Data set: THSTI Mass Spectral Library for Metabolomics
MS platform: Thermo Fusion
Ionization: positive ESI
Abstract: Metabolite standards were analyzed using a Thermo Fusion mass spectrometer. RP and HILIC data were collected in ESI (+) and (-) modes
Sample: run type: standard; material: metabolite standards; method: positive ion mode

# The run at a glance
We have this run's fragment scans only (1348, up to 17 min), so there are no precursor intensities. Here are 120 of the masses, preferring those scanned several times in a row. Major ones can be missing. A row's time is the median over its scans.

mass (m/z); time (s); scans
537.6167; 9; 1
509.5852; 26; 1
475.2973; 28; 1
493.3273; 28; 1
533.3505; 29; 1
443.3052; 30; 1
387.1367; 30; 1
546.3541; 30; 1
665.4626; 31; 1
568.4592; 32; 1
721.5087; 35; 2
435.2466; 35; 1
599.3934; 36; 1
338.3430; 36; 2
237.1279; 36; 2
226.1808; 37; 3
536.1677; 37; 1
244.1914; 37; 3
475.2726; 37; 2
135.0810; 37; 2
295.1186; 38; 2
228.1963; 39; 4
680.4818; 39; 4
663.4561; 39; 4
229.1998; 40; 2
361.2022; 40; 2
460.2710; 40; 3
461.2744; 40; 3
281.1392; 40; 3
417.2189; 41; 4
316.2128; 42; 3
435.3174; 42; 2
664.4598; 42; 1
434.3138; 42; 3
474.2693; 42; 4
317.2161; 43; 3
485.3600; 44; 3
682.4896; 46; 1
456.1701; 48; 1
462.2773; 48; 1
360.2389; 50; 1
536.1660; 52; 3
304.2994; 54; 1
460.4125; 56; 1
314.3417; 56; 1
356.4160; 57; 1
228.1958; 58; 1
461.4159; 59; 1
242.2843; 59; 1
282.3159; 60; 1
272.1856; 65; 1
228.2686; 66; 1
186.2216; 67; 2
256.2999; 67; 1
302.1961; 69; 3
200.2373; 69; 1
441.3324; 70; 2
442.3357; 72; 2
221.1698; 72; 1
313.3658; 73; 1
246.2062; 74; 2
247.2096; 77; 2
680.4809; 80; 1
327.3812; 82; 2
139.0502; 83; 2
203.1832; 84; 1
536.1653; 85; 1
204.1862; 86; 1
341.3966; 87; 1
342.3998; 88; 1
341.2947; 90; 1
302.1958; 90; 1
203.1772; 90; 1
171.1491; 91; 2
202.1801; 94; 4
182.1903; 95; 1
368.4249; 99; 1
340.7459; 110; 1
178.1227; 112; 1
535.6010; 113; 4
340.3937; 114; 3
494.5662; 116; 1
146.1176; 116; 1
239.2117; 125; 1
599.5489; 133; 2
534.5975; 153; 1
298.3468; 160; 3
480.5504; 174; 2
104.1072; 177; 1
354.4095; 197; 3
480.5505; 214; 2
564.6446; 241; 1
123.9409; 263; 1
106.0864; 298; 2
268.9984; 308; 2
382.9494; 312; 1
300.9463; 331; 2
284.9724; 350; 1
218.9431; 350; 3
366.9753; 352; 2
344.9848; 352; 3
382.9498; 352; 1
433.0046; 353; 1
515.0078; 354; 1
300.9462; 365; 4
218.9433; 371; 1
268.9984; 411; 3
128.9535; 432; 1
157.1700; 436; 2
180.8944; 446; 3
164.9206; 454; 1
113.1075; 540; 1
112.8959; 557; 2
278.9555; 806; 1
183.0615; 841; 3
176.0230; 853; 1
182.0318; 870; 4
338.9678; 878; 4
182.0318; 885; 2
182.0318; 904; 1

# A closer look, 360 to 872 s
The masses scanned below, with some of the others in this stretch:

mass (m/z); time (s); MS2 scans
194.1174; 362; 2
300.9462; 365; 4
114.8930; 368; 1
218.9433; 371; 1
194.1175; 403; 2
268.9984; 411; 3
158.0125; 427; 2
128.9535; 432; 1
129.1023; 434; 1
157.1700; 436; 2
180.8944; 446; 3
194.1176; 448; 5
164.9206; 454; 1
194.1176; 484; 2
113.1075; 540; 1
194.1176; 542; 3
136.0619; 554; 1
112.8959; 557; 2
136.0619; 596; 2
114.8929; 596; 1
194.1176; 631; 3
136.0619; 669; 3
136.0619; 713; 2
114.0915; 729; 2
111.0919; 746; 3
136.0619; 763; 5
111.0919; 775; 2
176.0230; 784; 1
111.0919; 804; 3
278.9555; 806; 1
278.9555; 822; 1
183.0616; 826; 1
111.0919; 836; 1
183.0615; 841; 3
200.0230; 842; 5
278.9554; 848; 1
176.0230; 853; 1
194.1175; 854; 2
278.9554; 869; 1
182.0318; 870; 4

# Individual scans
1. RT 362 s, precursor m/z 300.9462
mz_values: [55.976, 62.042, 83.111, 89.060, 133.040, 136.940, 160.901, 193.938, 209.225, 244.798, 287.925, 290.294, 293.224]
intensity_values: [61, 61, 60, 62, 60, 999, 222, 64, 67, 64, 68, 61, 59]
Likely salt cluster ion: C6H9O6Na2K2+. This scan alone may not settle the call. (p = 0.95)

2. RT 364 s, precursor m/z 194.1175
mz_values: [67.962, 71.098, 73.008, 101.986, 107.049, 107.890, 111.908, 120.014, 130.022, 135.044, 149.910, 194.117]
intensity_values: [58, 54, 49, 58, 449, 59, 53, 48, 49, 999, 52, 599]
Ion formula probably C11H16NO2+. (p = 0.85).
Fragment ions: 194.117 = precursor; 135.044 = C8H7O2+ (C3H9N lost); 107.049 = C7H7O+ (C4H9NO lost)

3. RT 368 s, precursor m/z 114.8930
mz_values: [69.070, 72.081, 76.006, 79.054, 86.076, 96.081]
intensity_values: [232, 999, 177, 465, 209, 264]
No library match. Formula: undetermined.

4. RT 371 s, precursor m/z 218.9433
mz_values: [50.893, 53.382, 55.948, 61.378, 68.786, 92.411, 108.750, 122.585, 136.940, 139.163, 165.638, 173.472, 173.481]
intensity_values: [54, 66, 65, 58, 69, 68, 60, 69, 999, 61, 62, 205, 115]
Likely salt cluster ion: C4H6O4NaK2+. This scan alone may not settle the call. (p = 0.94)

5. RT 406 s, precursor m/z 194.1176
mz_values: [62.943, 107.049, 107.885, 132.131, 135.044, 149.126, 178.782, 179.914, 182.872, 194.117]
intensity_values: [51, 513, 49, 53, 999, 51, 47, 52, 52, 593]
The ion is C11H16NO2+. (p = 0.96).
Fragment ions: 194.117 = precursor; 135.044 = C8H7O2+ (C3H9N lost); 107.049 = C7H7O+ (C4H9NO lost)

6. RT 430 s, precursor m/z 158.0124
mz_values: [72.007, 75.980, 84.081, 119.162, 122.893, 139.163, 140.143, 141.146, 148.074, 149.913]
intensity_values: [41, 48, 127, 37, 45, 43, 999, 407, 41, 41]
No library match. Formula: undetermined.

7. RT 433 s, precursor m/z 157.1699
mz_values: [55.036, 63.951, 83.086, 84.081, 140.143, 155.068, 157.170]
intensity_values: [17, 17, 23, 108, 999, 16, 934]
C9H21N2+; most likely C9H20N2 as [M+H]+. No structure assigned. (p = 0.99).
Chance of each structure for C9H20N2 [M+H]+: 4-Amino-2,2,6,6-tetramethylpyridine, CC1(C)CC(N)CC(C)(C)N1, p=16%; none of these, p=84%
Fragment ions: 157.170 = precursor; 140.143 = C9H18N+ (NH3 lost); 84.081 = C5H10N+ (C4H11N lost)

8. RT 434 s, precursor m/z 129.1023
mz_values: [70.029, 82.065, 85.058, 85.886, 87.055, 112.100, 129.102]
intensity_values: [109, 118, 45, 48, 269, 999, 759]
C6H13N2O+; most likely C6H12N2O as [M+H]+. No structure assigned. (p = 0.86).
Chance of each structure for C6H12N2O [M+H]+: N-(3,4,5,6-tetrahydro-2H-azepin-7-yl)hydroxylamine, ONC1=NCCCCC1, p=20%; 1-oxido-2-aza-1-azoniabicyclo[2.2.2]octane, [O-][N+]12CCC(CC1)CN2, p=4%; none of these, p=76%
Fragment ions: 129.102 = precursor; 87.055 = C3H7N2O+ (C3H6 lost); 82.065 = C5H8N+ (CH5NO lost); 70.029 = C3H4NO+ (C3H9N lost)

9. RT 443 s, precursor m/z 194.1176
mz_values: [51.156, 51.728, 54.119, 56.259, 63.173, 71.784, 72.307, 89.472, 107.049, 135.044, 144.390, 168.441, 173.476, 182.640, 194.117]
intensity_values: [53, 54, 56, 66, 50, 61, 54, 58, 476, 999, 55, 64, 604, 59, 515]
The ion is C11H16NO2+. (p = 0.99).
Fragment ions: 194.117 = precursor; 135.044 = C8H7O2+ (C3H9N lost); 107.049 = C7H7O+ (C4H9NO lost)

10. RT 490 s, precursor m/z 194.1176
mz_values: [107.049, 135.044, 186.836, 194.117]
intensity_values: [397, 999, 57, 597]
The ion is C11H16NO2+. (p = 0.95).
Fragment ions: 194.117 = precursor; 135.044 = C8H7O2+ (C3H9N lost); 107.049 = C7H7O+ (C4H9NO lost)

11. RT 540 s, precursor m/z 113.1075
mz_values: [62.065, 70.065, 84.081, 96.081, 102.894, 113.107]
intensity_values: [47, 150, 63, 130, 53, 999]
C6H13N2+; most likely C6H12N2 as [M+H]+. No structure assigned. (p = 0.93).
Fragment ions: 113.107 = precursor; 96.081 = C6H10N+ (NH3 lost); 84.081 = C5H10N+ (CH3N lost); 70.065 = C4H8N+ (C2H5N lost)

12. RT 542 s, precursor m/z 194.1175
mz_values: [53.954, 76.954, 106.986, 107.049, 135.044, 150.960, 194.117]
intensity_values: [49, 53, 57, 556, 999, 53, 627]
Ion formula probably C11H16NO2+. (p = 0.72).
Fragment ions: 194.117 = precursor; 135.044 = C8H7O2+ (C3H9N lost); 107.049 = C7H7O+ (C4H9NO lost)

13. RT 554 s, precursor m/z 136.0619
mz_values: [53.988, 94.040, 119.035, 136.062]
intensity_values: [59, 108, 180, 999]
The ion is C5H6N5+. (p = 1.00).
Fragment ions: 136.062 = precursor; 119.035 = C5H3N4+ (NH3 lost); 94.040 = C4H4N3+ (CH2N2 lost)

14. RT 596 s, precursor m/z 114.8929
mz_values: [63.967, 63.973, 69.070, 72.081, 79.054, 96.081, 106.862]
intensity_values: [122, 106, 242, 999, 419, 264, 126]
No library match. Formula: undetermined.

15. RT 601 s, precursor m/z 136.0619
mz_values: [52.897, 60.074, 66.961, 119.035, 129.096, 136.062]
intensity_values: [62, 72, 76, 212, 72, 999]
The ion is C5H6N5+.

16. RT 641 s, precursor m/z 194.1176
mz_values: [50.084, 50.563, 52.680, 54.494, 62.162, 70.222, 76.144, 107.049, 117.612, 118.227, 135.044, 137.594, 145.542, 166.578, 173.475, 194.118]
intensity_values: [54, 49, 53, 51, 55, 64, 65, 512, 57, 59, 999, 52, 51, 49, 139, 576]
The ion is C11H16NO2+. (p = 0.99).
Fragment ions: 194.118 = precursor; 135.044 = C8H7O2+ (C3H9N lost); 107.049 = C7H7O+ (C4H9NO lost)

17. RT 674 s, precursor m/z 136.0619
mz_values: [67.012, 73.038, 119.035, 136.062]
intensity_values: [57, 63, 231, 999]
The ion is C5H6N5+. (p = 1.00).
Fragment ions: 136.062 = precursor; 119.035 = C5H3N4+ (NH3 lost)

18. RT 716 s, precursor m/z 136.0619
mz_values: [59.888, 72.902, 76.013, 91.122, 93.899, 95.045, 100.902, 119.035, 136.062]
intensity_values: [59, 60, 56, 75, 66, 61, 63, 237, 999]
The ion is C5H6N5+.

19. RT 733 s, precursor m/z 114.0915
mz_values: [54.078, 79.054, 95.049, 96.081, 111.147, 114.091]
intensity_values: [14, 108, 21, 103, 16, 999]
C6H12NO+; most likely C6H11NO as [M+H]+. No structure assigned. (p = 0.78).
Chance of each structure for C6H13NO2 [M+H-H2O]+: Leucine, CC(C)CC(N)C(=O)O, p=11%; none of these, p=89%
Fragment ions: 114.091 = precursor; 96.081 = C6H10N+ (H2O lost); 79.054 = C6H7+ (H2O + NH3 lost)

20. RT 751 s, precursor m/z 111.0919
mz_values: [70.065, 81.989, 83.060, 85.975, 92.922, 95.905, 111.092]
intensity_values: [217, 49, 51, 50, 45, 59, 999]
The ion is C6H11N2+. (p = 0.99).
Fragment ions: 111.092 = precursor; 83.060 = C4H7N2+ (C2H4 lost); 70.065 = C4H8N+ (C2H3N lost)

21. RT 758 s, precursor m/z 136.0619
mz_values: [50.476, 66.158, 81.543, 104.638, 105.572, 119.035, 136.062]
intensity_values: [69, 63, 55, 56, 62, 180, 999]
The ion is C5H6N5+. This scan alone may not settle the call.

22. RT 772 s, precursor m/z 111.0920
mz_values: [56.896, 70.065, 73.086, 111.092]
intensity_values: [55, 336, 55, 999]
The ion is C6H11N2+. (p = 0.99).
Fragment ions: 111.092 = precursor; 70.065 = C4H8N+ (C2H3N lost)

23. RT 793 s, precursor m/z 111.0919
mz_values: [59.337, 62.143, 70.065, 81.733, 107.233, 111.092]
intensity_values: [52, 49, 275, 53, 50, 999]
The ion is C6H11N2+. This scan alone may not settle the call. (p = 0.98).
Fragment ions: 111.092 = precursor; 70.065 = C4H8N+ (C2H3N lost)

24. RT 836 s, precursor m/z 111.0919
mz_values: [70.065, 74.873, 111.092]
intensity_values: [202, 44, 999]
The ion is C6H11N2+. This scan alone may not settle the call. (p = 0.97).
Fragment ions: 111.092 = precursor; 70.065 = C4H8N+ (C2H3N lost)

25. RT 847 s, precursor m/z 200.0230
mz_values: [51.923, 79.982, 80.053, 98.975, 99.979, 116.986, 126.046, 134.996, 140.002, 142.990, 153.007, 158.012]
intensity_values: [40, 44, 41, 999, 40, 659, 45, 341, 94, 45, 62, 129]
Reads as inorganic or metal-containing ion. (p = 0.80)

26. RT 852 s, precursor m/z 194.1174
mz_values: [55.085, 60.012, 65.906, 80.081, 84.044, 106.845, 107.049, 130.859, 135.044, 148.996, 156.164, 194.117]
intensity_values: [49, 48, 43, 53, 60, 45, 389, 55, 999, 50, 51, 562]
Ion formula probably C11H16NO2+. (p = 0.72).
Fragment ions: 194.117 = precursor; 135.044 = C8H7O2+ (C3H9N lost); 107.049 = C7H7O+ (C4H9NO lost); 84.044 = C4H6NO+

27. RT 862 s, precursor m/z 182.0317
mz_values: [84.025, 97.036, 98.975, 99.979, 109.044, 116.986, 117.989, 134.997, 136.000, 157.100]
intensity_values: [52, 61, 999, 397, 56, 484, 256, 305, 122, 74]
Reads as inorganic or metal-containing ion. (p = 0.80)

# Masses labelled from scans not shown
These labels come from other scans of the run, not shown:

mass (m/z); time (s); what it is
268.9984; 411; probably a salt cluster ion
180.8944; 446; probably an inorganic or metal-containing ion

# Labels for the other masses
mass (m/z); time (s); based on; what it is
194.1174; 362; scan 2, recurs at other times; tentatively C11H16NO2+ (perhaps background, or a peak's tail)
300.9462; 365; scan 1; probably a salt cluster ion
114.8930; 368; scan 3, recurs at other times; not assigned (perhaps background, or a peak's tail)
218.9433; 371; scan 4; probably a salt cluster ion
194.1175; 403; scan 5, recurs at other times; C11H16NO2+ (perhaps background, or a peak's tail)
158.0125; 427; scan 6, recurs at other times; not assigned (perhaps background, or a peak's tail)
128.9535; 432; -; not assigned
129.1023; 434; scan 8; probably C6H12N2O [M+H]+
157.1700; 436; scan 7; probably C9H20N2 [M+H]+
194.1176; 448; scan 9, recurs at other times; C11H16NO2+ (perhaps background, or a peak's tail)
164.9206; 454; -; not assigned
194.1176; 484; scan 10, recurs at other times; C11H16NO2+ (perhaps background, or a peak's tail)
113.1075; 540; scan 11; probably C6H12N2 [M+H]+
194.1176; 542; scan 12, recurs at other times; tentatively C11H16NO2+ (perhaps background, or a peak's tail)
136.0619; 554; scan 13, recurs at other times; C5H6N5+ (perhaps background, or a peak's tail)
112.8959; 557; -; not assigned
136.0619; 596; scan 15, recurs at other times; probably C5H6N5+ (perhaps background, or a peak's tail)
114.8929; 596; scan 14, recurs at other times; not assigned (perhaps background, or a peak's tail)
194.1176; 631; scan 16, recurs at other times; C11H16NO2+ (perhaps background, or a peak's tail)
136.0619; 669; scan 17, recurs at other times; C5H6N5+ (perhaps background, or a peak's tail)
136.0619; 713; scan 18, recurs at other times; probably C5H6N5+ (perhaps background, or a peak's tail)
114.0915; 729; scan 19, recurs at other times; probably C6H11NO [M+H]+ (perhaps background, or a peak's tail)
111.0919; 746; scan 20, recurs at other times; C6H11N2+ (perhaps background, or a peak's tail)
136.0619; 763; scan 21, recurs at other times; probably C5H6N5+ (perhaps background, or a peak's tail)
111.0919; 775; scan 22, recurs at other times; C6H11N2+ (perhaps background, or a peak's tail)
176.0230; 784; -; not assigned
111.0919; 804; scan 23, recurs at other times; probably C6H11N2+ (perhaps background, or a peak's tail)
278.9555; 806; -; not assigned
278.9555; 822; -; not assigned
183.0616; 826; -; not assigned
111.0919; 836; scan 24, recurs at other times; probably C6H11N2+ (perhaps background, or a peak's tail)
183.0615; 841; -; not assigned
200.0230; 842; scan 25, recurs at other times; probably an inorganic or metal-containing ion (perhaps background, or a peak's tail)
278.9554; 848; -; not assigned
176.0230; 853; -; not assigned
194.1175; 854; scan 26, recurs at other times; tentatively C11H16NO2+ (perhaps background, or a peak's tail)
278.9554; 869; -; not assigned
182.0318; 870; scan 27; probably an inorganic or metal-containing ion